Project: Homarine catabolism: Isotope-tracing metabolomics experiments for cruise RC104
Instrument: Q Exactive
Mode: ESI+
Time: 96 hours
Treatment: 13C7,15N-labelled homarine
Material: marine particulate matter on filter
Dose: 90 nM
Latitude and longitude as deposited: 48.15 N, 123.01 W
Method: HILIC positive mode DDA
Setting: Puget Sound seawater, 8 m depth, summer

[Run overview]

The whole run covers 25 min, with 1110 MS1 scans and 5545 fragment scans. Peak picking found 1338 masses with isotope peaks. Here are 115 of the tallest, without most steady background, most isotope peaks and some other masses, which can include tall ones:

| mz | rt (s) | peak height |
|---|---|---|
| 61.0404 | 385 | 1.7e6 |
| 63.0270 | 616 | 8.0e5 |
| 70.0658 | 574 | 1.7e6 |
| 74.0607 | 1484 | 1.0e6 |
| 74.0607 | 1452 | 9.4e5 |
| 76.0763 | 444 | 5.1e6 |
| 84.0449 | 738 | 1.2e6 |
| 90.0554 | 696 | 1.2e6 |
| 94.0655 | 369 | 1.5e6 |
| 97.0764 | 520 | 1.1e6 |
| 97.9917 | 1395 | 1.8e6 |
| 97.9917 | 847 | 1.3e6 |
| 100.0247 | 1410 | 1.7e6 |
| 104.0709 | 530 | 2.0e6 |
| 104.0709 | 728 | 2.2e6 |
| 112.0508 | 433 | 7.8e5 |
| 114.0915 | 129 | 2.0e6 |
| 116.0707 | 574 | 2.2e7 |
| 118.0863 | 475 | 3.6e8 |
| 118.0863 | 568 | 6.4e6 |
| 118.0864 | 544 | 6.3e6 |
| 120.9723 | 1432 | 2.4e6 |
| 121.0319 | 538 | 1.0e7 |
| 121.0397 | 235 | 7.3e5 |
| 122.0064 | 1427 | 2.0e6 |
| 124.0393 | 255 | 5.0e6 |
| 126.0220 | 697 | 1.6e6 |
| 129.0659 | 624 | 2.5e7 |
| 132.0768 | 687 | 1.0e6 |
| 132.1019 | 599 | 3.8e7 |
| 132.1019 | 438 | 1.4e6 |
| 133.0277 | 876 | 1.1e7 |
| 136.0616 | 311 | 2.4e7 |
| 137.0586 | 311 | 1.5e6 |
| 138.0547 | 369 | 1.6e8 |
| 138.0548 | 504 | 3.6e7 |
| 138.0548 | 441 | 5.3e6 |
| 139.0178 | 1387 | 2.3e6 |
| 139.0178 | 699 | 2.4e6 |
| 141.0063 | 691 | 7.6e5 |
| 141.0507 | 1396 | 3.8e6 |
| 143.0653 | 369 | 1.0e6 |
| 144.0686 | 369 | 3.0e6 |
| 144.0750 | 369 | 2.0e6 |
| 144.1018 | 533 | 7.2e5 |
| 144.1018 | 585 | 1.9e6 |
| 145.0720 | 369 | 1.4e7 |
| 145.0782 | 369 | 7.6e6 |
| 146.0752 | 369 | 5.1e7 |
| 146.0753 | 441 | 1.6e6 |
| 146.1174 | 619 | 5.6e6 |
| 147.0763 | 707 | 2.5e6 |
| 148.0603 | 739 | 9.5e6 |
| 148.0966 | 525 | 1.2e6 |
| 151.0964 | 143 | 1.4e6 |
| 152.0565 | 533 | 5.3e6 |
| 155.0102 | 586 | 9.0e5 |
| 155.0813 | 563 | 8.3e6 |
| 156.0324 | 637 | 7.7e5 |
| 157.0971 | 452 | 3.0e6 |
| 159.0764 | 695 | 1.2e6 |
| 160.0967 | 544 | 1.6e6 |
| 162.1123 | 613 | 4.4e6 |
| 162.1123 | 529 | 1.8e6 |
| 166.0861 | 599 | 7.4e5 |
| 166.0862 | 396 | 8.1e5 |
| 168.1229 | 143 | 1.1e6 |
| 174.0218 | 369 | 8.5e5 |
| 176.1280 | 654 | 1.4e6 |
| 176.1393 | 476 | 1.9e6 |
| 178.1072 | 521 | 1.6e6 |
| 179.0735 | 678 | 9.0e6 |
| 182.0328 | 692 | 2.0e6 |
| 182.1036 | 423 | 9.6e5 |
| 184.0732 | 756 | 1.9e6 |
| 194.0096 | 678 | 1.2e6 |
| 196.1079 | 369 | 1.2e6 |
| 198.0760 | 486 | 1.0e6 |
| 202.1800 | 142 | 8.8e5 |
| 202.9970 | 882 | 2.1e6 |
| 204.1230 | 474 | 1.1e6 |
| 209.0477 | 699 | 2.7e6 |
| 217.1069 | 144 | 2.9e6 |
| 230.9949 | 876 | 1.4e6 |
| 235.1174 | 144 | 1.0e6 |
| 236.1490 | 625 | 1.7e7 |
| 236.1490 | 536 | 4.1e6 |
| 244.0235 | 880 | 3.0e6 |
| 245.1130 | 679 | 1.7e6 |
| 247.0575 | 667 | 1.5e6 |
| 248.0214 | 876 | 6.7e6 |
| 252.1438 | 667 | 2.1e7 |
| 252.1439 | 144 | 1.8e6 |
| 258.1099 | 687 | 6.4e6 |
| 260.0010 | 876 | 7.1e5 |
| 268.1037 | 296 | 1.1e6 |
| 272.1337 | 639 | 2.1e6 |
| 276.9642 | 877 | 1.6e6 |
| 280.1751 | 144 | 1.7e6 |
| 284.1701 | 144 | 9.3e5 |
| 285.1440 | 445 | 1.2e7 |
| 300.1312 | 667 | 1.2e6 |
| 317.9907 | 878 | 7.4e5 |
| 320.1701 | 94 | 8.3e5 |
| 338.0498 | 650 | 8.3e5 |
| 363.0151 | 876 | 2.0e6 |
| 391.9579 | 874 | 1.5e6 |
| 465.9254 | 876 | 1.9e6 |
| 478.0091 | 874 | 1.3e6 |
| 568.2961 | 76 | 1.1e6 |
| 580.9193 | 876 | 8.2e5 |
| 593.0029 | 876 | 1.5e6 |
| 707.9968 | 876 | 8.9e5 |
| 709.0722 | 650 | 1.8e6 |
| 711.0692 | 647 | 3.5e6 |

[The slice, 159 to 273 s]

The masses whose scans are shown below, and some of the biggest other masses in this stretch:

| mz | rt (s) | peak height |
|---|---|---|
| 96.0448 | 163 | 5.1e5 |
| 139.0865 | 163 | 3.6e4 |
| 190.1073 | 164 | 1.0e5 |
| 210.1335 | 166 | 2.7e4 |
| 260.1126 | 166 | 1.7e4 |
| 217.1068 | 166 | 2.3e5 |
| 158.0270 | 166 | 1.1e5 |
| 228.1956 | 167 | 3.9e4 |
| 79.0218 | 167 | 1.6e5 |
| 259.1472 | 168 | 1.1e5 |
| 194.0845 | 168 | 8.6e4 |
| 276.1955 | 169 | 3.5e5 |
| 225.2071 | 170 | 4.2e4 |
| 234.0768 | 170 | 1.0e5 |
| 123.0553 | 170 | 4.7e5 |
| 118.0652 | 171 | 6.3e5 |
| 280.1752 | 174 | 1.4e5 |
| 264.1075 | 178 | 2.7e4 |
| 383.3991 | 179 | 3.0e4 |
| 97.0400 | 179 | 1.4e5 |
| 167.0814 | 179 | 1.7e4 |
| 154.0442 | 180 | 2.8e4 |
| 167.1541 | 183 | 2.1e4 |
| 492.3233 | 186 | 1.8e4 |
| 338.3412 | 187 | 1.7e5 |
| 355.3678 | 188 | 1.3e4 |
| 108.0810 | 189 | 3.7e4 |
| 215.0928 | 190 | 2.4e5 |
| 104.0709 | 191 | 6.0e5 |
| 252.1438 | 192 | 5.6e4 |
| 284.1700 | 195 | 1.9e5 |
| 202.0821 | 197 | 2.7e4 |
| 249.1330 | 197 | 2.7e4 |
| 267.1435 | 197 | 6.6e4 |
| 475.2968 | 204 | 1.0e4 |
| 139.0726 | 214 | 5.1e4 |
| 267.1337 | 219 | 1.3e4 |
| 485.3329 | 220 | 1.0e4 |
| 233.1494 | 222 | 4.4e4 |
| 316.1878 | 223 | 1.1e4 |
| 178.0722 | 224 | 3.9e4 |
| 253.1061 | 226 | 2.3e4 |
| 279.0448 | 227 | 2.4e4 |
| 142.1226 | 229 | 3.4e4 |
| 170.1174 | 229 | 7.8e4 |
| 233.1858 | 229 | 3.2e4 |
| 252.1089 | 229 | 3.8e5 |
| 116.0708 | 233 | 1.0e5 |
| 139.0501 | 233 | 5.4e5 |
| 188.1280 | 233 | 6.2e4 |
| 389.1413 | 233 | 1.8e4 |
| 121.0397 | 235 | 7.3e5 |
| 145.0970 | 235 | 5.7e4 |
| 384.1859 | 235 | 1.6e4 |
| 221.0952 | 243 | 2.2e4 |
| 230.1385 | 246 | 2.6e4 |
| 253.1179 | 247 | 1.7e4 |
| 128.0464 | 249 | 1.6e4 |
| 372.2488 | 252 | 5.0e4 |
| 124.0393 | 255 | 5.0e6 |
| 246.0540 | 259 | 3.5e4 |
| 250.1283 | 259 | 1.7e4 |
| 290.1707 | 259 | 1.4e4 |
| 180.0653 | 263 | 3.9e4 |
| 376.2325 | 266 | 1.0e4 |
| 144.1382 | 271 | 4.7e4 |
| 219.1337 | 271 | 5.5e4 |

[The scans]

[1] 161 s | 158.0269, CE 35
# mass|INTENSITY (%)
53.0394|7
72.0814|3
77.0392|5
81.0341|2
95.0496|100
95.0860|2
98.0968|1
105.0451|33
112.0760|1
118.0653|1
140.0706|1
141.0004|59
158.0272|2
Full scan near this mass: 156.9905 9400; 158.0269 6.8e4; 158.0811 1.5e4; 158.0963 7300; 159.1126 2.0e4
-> Neutral formula C6H7NO2S ([M+H]+); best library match Benzenesulfonamide, SMILES N=S(=O)(O)c1ccccc1.
Peak formulas, by exact mass:
- 158.0272: precursor
- 141.0004: C6H5O2S+ loss of NH3
- 95.0496: C6H7O+ loss of HNOS
- 81.0341: C5H5O+ loss of CH3NOS
- 77.0392: C6H5+ phenyl
- 53.0394: C4H5+ loss of C2H3NO2S

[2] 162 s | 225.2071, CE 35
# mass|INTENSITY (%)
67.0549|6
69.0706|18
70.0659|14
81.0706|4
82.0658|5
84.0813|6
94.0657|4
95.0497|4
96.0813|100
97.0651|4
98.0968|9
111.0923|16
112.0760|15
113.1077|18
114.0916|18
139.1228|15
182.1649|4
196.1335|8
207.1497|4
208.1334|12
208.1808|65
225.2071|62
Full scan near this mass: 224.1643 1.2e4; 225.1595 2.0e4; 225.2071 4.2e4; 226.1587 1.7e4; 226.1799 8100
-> Composition C12H25N4+; not identified further.
Peak formulas, by exact mass:
- 225.2071: precursor
- 208.1808: C12H22N3+ loss of NH3
- 182.1649: C10H20N3+ loss of C2H5N
- 139.1228: C8H15N2+ loss of C4H10N2
- 113.1077: C6H13N2+ loss of C6H12N2
- 111.0923: C6H11N2+ loss of C6H14N2
- 98.0968: C6H12N+ loss of C6H13N3
- 96.0813: C6H10N+ loss of C6H15N3
- 94.0657: C6H8N+ loss of C6H17N3
- 84.0813: C5H10N+ loss of C7H15N3
- 82.0658: C5H8N+ loss of C7H17N3
- 70.0659: C4H8N+ loss of C8H17N3
- 69.0706: C5H9+ loss of C7H16N4
- 67.0549: C5H7+ loss of C7H18N4

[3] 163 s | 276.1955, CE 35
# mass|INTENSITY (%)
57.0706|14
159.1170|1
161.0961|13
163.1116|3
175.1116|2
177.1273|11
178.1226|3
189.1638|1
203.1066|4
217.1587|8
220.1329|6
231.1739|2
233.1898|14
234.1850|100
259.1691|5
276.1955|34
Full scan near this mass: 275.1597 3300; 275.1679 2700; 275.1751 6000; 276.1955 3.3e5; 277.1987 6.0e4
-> Composition C17H26NO2+; not identified further.
Peak formulas, by exact mass:
- 276.1955: precursor
- 259.1691: C17H23O2+ loss of NH3
- 234.1850: C15H24NO+ loss of C2H2O
- 233.1898: C16H25O+ loss of HNCO
- 220.1329: C13H18NO2+ loss of C4H8
- 217.1587: C15H21O+ loss of C2H5NO
- 203.1066: C13H15O2+ loss of C4H11N
- 177.1273: C12H17O+ loss of C5H9NO
- 161.0961: C11H13O+ loss of C6H13NO
- 57.0706: C4H9+
Ranked candidates for C17H25NO2 [M+H]+:
- CC(C)(C)c1cc(C2CC(=O)N2)cc(C(C)(C)C)c1O (in silico): 0.10
- 3-(3,5-ditert-butyl-2-hydroxyphenyl)prop-2-enamide, CC(C)(C)c1cc(C=CC(N)=O)c(O)c(C(C)(C)C)c1: 0.03
- something else: 0.87

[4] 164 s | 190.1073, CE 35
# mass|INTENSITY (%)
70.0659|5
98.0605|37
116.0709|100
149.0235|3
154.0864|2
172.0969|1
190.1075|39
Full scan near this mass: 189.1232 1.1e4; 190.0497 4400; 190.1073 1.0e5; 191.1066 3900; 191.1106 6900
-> Composition C8H16NO4+; not identified further. Class: Carboxylic acids and derivatives.
Peak formulas, by exact mass:
- 190.1075: precursor
- 116.0709: C5H10NO2+ loss of C3H6O2
- 98.0605: C5H8NO+ loss of C3H8O3
- 70.0659: C4H8N+ loss of C4H8O4

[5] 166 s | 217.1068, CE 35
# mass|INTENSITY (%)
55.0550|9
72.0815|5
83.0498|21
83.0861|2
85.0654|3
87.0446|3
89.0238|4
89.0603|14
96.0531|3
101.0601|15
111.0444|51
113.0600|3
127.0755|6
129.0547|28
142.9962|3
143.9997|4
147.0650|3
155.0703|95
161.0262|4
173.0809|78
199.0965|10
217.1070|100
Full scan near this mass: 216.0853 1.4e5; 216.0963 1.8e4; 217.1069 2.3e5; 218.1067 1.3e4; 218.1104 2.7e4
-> Composition C10H17O5+; not identified further.
Peak formulas, by exact mass:
- 217.1070: precursor
- 199.0965: C10H15O4+ loss of H2O
- 173.0809: C8H13O4+ loss of C2H4O
- 155.0703: C8H11O3+ loss of C2H6O2
- 129.0547: C6H9O3+ loss of C4H8O2
- 127.0755: C7H11O2+ loss of C3H6O3
- 111.0444: C6H7O2+ loss of C4H10O3
- 101.0601: C5H9O2+ loss of C5H8O3
- 89.0603: C4H9O2+ loss of C6H8O3
- 83.0498: C5H7O+ loss of C5H10O4
- 55.0550: C4H7+ loss of C6H10O5

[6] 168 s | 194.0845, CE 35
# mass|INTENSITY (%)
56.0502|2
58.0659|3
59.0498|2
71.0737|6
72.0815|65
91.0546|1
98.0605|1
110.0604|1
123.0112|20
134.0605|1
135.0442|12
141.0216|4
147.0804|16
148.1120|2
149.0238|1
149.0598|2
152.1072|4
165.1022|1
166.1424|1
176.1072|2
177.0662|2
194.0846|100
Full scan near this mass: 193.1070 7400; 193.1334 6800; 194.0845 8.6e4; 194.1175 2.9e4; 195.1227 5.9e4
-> Best ion formula, uncertain: C7H16NO3S+.
Peak formulas, by exact mass:
- 194.0846: precursor
- 123.0112: C3H7O3S+ loss of C4H9N
- 72.0815: C4H10N+ loss of C3H6O3S
- 58.0659: C3H8N+ loss of C4H8O3S

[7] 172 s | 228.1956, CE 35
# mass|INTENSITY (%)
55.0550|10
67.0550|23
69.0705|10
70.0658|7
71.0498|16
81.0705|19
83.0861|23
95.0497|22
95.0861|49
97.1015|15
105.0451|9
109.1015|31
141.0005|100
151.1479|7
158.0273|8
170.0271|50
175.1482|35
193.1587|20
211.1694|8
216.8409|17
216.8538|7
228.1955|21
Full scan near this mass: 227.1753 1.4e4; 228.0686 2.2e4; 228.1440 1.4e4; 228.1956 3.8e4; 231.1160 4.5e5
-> Composition C13H26NO2+; not identified further. The spectrum may be mixed.
Peak formulas, by exact mass:
- 228.1955: precursor
- 211.1694: C13H23O2+ loss of NH3
- 193.1587: C13H21O+ loss of H2O + NH3
- 175.1482: C13H19+ loss of 2 H2O + NH3
- 151.1479: C11H19+ loss of C2H7NO2
- 109.1015: C8H13+ loss of C5H13NO2
- 97.1015: C7H13+ loss of C6H13NO2
- 95.0861: C7H11+ loss of C6H15NO2
- 95.0497: C6H7O+
- 83.0861: C6H11+ loss of C7H15NO2
- 81.0705: C6H9+ loss of C7H17NO2
- 71.0498: C4H7O+ loss of C9H19NO
- 70.0658: C4H8N+ loss of C9H18O2
- 69.0705: C5H9+ loss of C8H17NO2
- 67.0550: C5H7+ loss of C8H19NO2
- 55.0550: C4H7+ loss of C9H19NO2

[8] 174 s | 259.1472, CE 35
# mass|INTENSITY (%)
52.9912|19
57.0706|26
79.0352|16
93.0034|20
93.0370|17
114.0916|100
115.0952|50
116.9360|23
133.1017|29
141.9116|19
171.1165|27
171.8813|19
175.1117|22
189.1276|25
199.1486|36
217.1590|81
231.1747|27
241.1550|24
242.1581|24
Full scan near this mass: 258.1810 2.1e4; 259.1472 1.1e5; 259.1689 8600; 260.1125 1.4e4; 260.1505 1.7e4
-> Low-mass fragments fit 133.1017 C10H13+, 114.0916 C6H12NO+. Formula: undetermined. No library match.

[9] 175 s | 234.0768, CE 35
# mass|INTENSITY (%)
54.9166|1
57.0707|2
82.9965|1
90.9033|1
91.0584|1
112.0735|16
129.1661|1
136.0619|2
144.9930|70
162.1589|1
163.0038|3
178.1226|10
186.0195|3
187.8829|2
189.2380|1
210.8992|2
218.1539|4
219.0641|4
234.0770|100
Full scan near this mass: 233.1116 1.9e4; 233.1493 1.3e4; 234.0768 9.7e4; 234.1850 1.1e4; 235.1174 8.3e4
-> Tentatively C[N+](C)(CCO)CCCS(=O)(=O)[O-] (C7H17NO4S, [M+Na]+). Class: Organic sulfonic acids and derivatives.
Peak formulas, by exact mass:
- 234.0770: precursor
- 144.9930: C3H6NaO3S+ loss of C4H11NO
- 112.0735: C4H11NNaO+ loss of C3H6O3S
Ranked candidates for C7H17NO4S [M+Na]+:
- C[N+](C)(CCO)CCCS(=O)(=O)[O-]: 0.54
- something else: 0.46

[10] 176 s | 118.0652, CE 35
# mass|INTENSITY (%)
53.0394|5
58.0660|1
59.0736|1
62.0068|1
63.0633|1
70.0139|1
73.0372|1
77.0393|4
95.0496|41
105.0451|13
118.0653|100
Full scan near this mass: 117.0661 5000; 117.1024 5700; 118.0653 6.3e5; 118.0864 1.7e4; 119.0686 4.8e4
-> Best ion formula, uncertain: C8H8N+.

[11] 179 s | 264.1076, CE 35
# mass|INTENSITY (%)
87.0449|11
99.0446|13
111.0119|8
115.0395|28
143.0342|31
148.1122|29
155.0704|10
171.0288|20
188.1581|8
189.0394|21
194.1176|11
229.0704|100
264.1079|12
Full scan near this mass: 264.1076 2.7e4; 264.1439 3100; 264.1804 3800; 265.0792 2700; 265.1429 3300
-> Ion C10H18NO7+, likely [M+NH4]+ of C10H14O7; structure open.
Peak formulas, by exact mass:
- 264.1079: precursor
- 229.0704: C10H13O6+ loss of H2O + NH3
- 189.0394: C7H9O6+ loss of C3H9NO
- 171.0288: C7H7O5+
- 155.0704: C8H11O3+ loss of C2H7NO4
- 143.0342: C6H7O4+ loss of C4H11NO3
- 115.0395: C5H7O3+ loss of C5H11NO4
- 99.0446: C5H7O2+ loss of C5H11NO5
- 87.0449: C4H7O2+ loss of C6H11NO5

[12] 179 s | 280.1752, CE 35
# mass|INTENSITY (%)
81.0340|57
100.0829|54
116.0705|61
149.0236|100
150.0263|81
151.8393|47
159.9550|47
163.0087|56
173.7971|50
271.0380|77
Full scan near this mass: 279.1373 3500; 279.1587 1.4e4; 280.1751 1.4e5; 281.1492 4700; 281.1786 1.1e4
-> Best ion formula, uncertain: C12H26NO6+. A better scan would help confirm this. Much of the strong signal is not assigned to this ion.

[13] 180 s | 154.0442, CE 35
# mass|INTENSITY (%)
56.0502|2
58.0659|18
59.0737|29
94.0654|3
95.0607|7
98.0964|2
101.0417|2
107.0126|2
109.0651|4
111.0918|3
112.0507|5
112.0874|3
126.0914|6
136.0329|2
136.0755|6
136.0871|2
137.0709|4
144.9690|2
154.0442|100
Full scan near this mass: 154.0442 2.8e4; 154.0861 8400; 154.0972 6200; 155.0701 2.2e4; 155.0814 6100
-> Low-mass fragments fit 109.0651 C7H9O+, 95.0607 C5H7N2+, 94.0654 C6H8N+. Formula: undetermined. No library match.

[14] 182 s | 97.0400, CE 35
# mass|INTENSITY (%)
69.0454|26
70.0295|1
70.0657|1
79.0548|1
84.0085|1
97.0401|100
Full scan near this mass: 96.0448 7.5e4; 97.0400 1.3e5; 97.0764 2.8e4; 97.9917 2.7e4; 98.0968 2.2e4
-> Ion C4H5N2O+, likely [M+H]+ of C4H4N2O; structure open.
Peak formulas, by exact mass:
- 97.0401: precursor
- 69.0454: C3H5N2+ loss of CO
Ranked candidates for C4H4N2O [M+H]+:
- 1H-imidazole-5-carbaldehyde, O=Cc1cnc[nH]1: 0.14
- something else: 0.86

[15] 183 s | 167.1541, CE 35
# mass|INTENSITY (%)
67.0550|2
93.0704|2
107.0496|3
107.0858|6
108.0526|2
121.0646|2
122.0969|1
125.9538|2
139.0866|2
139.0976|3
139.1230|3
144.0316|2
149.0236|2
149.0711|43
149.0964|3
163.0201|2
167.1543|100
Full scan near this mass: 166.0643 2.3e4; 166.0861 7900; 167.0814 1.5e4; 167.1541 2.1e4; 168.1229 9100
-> Composition C10H19N2+; not identified further. Another ion of the same compound would help confirm this. The spectrum may be mixed.

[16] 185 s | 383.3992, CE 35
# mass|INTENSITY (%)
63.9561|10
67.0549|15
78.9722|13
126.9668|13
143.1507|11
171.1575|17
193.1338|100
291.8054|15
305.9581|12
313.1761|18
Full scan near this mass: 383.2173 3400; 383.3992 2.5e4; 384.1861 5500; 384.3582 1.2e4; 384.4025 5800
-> Low-mass fragments fit 67.0549 C5H7+. Formula candidates: C24H51N2O+, score 0.52. Top candidate: [M+H]+ of C24H50N2O. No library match.

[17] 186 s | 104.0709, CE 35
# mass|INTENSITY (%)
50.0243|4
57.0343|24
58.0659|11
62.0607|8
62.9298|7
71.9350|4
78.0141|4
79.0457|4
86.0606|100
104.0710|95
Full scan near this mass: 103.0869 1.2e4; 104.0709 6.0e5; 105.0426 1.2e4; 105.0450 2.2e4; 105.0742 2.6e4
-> Likely 3-aminoisobutanoic acid, CC(CN)C(=O)O (C4H9NO2, [M+H]+).
Peak formulas, by exact mass:
- 104.0710: precursor
- 86.0606: C4H8NO+ loss of H2O
- 62.0607: C2H8NO+ loss of C2H2O
- 58.0659: C3H8N+ loss of CH2O2
- 57.0343: C3H5O+ loss of CH5NO
Ranked candidates for C4H9NO2 [M+H]+:
- 3-aminoisobutanoic acid, CC(CN)C(=O)O: 0.79
- something else: 0.21

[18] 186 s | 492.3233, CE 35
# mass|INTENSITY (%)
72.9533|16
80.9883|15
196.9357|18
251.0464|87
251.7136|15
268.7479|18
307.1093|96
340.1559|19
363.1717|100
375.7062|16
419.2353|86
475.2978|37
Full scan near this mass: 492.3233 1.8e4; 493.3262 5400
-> Ion C28H47NO4P+, likely [M+NH4]+ of C28H43O4P; structure open.

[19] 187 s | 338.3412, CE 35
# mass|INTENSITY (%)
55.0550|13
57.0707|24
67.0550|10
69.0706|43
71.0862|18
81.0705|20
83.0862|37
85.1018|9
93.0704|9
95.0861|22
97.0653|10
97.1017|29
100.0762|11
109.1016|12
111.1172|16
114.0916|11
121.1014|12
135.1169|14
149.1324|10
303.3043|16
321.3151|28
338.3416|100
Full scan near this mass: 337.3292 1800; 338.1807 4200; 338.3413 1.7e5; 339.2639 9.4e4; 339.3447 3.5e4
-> Ion C22H44NO+, likely [M+H]+ of C22H43NO; structure open. Class: Fatty Acyls.
Peak formulas, by exact mass:
- 338.3416: precursor
- 321.3151: C22H41O+ loss of NH3
- 149.1324: C11H17+
- 135.1169: C10H15+
- 121.1014: C9H13+
- 114.0916: C6H12NO+
- 111.1172: C8H15+
- 109.1016: C8H13+
- 100.0762: C5H10NO+
- 97.1017: C7H13+
- 97.0653: C6H9O+
- 95.0861: C7H11+
- 93.0704: C7H9+
- 85.1018: C6H13+
- 83.0862: C6H11+
- 81.0705: C6H9+
- 71.0862: C5H11+
- 69.0706: C5H9+
- 67.0550: C5H7+
- 57.0707: C4H9+
- 55.0550: C4H7+

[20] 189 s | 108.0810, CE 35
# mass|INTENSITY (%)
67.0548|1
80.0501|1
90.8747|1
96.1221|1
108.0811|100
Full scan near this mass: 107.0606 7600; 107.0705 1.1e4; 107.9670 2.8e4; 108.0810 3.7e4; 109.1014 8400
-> Best ion formula, uncertain: C7H10N+.
Peak formulas, by exact mass:
- 108.0811: precursor
- 80.0501: C5H6N+ loss of C2H4
- 67.0548: C5H7+ loss of C2H3N

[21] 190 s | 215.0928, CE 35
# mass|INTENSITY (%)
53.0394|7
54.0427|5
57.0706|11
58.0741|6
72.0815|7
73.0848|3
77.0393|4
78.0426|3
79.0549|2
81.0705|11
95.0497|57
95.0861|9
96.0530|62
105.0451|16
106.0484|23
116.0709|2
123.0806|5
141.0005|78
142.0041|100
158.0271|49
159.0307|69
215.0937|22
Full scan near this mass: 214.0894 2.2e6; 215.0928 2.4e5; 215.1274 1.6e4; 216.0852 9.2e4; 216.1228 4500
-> Precursor loses C4H8 to 159.0307. Low-mass fragments fit 105.0451 C6H5N2+, 95.0861 C7H11+, 95.0497 C6H7O+, 81.0705 C6H9+. Formula: undetermined. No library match.

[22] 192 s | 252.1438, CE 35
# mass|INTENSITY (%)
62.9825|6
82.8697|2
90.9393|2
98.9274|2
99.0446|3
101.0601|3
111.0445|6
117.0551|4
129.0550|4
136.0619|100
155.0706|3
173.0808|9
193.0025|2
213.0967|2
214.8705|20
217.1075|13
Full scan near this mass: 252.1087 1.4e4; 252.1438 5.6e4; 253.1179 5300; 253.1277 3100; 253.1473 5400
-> Composition C10H22NO6+; not identified further. A better scan would help confirm this.

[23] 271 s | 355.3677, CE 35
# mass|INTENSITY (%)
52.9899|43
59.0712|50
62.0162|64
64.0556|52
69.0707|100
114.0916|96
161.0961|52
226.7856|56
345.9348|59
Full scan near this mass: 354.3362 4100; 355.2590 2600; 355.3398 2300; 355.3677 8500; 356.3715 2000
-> Composition C22H47N2O+; not identified further. Another ion of the same compound would help confirm this.

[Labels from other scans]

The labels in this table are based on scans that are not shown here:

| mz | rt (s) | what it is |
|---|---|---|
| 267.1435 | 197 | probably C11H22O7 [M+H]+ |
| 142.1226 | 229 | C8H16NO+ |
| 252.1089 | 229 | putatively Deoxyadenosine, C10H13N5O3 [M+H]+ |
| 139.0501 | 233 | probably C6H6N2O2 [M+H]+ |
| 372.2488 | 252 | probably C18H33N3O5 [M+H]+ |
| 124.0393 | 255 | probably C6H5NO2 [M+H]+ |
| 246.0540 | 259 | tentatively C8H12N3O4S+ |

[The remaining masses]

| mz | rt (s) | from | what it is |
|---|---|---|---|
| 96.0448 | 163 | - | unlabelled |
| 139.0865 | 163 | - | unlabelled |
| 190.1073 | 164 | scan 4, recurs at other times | C8H16NO4+ (perhaps background, or a peak's tail) |
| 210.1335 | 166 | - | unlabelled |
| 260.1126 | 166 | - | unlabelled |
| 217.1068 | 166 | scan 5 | C10H17O5+ |
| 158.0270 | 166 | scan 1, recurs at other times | putatively Benzenesulfonamide, C6H7NO2S [M+H]+ (perhaps background, or a peak's tail) |
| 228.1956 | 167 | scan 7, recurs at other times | C13H26NO2+ (the spectrum may be mixed) (perhaps background, or a peak's tail) |
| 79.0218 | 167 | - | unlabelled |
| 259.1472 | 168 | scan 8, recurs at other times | unlabelled (perhaps background, or a peak's tail) |
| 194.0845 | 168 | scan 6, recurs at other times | tentatively C7H16NO3S+ (perhaps background, or a peak's tail) |
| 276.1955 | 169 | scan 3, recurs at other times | C17H26NO2+ (perhaps background, or a peak's tail) |
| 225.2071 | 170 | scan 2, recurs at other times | C12H25N4+ (perhaps background, or a peak's tail) |
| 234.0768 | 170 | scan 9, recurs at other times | tentatively C[N+](C)(CCO)CCCS(=O)(=O)[O-], C7H17NO4S [M+Na]+, usually a lab contaminant (perhaps background, or a peak's tail) |
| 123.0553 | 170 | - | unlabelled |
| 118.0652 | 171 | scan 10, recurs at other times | tentatively C8H8N+ (perhaps background, or a peak's tail) |
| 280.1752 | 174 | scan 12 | tentatively C12H26NO6+ (the spectrum may be mixed) |
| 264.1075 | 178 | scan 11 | probably C10H14O7 [M+NH4]+ |
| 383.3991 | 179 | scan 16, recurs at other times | unlabelled (perhaps background, or a peak's tail) |
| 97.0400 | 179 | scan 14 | probably C4H4N2O [M+H]+ |
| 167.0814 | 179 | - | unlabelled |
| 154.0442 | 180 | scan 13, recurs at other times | unlabelled (perhaps background, or a peak's tail) |
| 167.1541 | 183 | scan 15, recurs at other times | probably C10H19N2+ (the spectrum may be mixed) (perhaps background, or a peak's tail) |
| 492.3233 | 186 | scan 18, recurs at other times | probably C28H43O4P [M+NH4]+ (perhaps background, or a peak's tail) |
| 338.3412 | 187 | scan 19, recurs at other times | probably C22H43NO [M+H]+ (perhaps background, or a peak's tail) |
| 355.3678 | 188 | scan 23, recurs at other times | probably C22H47N2O+ (perhaps background, or a peak's tail) |
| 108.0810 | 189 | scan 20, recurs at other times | tentatively C7H10N+ (perhaps background, or a peak's tail) |
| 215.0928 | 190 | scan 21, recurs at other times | unlabelled (perhaps background, or a peak's tail) |
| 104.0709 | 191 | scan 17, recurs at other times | likely 3-aminoisobutanoic acid, C4H9NO2 [M+H]+ (perhaps background, or a peak's tail) |
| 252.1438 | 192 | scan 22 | probably C10H22NO6+ |
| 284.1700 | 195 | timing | probably [M+NH4]+ of the molecule that gives 267.1435 (C11H22O7) |
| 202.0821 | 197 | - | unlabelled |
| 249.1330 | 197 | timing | probably [M+H-H2O]+ of the molecule that gives 267.1435 (C11H22O7) |
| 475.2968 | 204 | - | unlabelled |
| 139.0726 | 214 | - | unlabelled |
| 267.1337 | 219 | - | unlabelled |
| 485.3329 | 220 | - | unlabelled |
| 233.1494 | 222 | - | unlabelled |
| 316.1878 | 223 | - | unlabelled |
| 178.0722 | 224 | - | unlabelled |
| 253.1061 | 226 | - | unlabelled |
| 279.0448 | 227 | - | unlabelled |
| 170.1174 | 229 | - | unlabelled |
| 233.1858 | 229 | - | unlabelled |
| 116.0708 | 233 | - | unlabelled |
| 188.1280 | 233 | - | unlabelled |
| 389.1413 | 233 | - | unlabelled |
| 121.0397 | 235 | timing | probably [M+H-H2O]+ of the molecule that gives 139.0501 (C6H6N2O2) |
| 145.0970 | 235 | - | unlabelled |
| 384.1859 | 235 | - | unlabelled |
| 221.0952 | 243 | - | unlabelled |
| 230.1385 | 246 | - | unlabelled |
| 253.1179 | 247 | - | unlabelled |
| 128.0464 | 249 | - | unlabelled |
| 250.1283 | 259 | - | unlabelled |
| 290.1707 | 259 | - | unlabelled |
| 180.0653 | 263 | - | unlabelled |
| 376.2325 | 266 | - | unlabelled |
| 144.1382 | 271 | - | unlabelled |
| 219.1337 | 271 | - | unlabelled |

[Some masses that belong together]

- At 197 s, 3 masses probably come from one molecule, C11H22O7: 267.1435 [M+H]+, 284.1700 [M+NH4]+ and 249.1330 [M+H-H2O]+.
- At 233 s, 2 masses probably come from one molecule, C6H6N2O2: 139.0501 [M+H]+ and 121.0397 [M+H-H2O]+.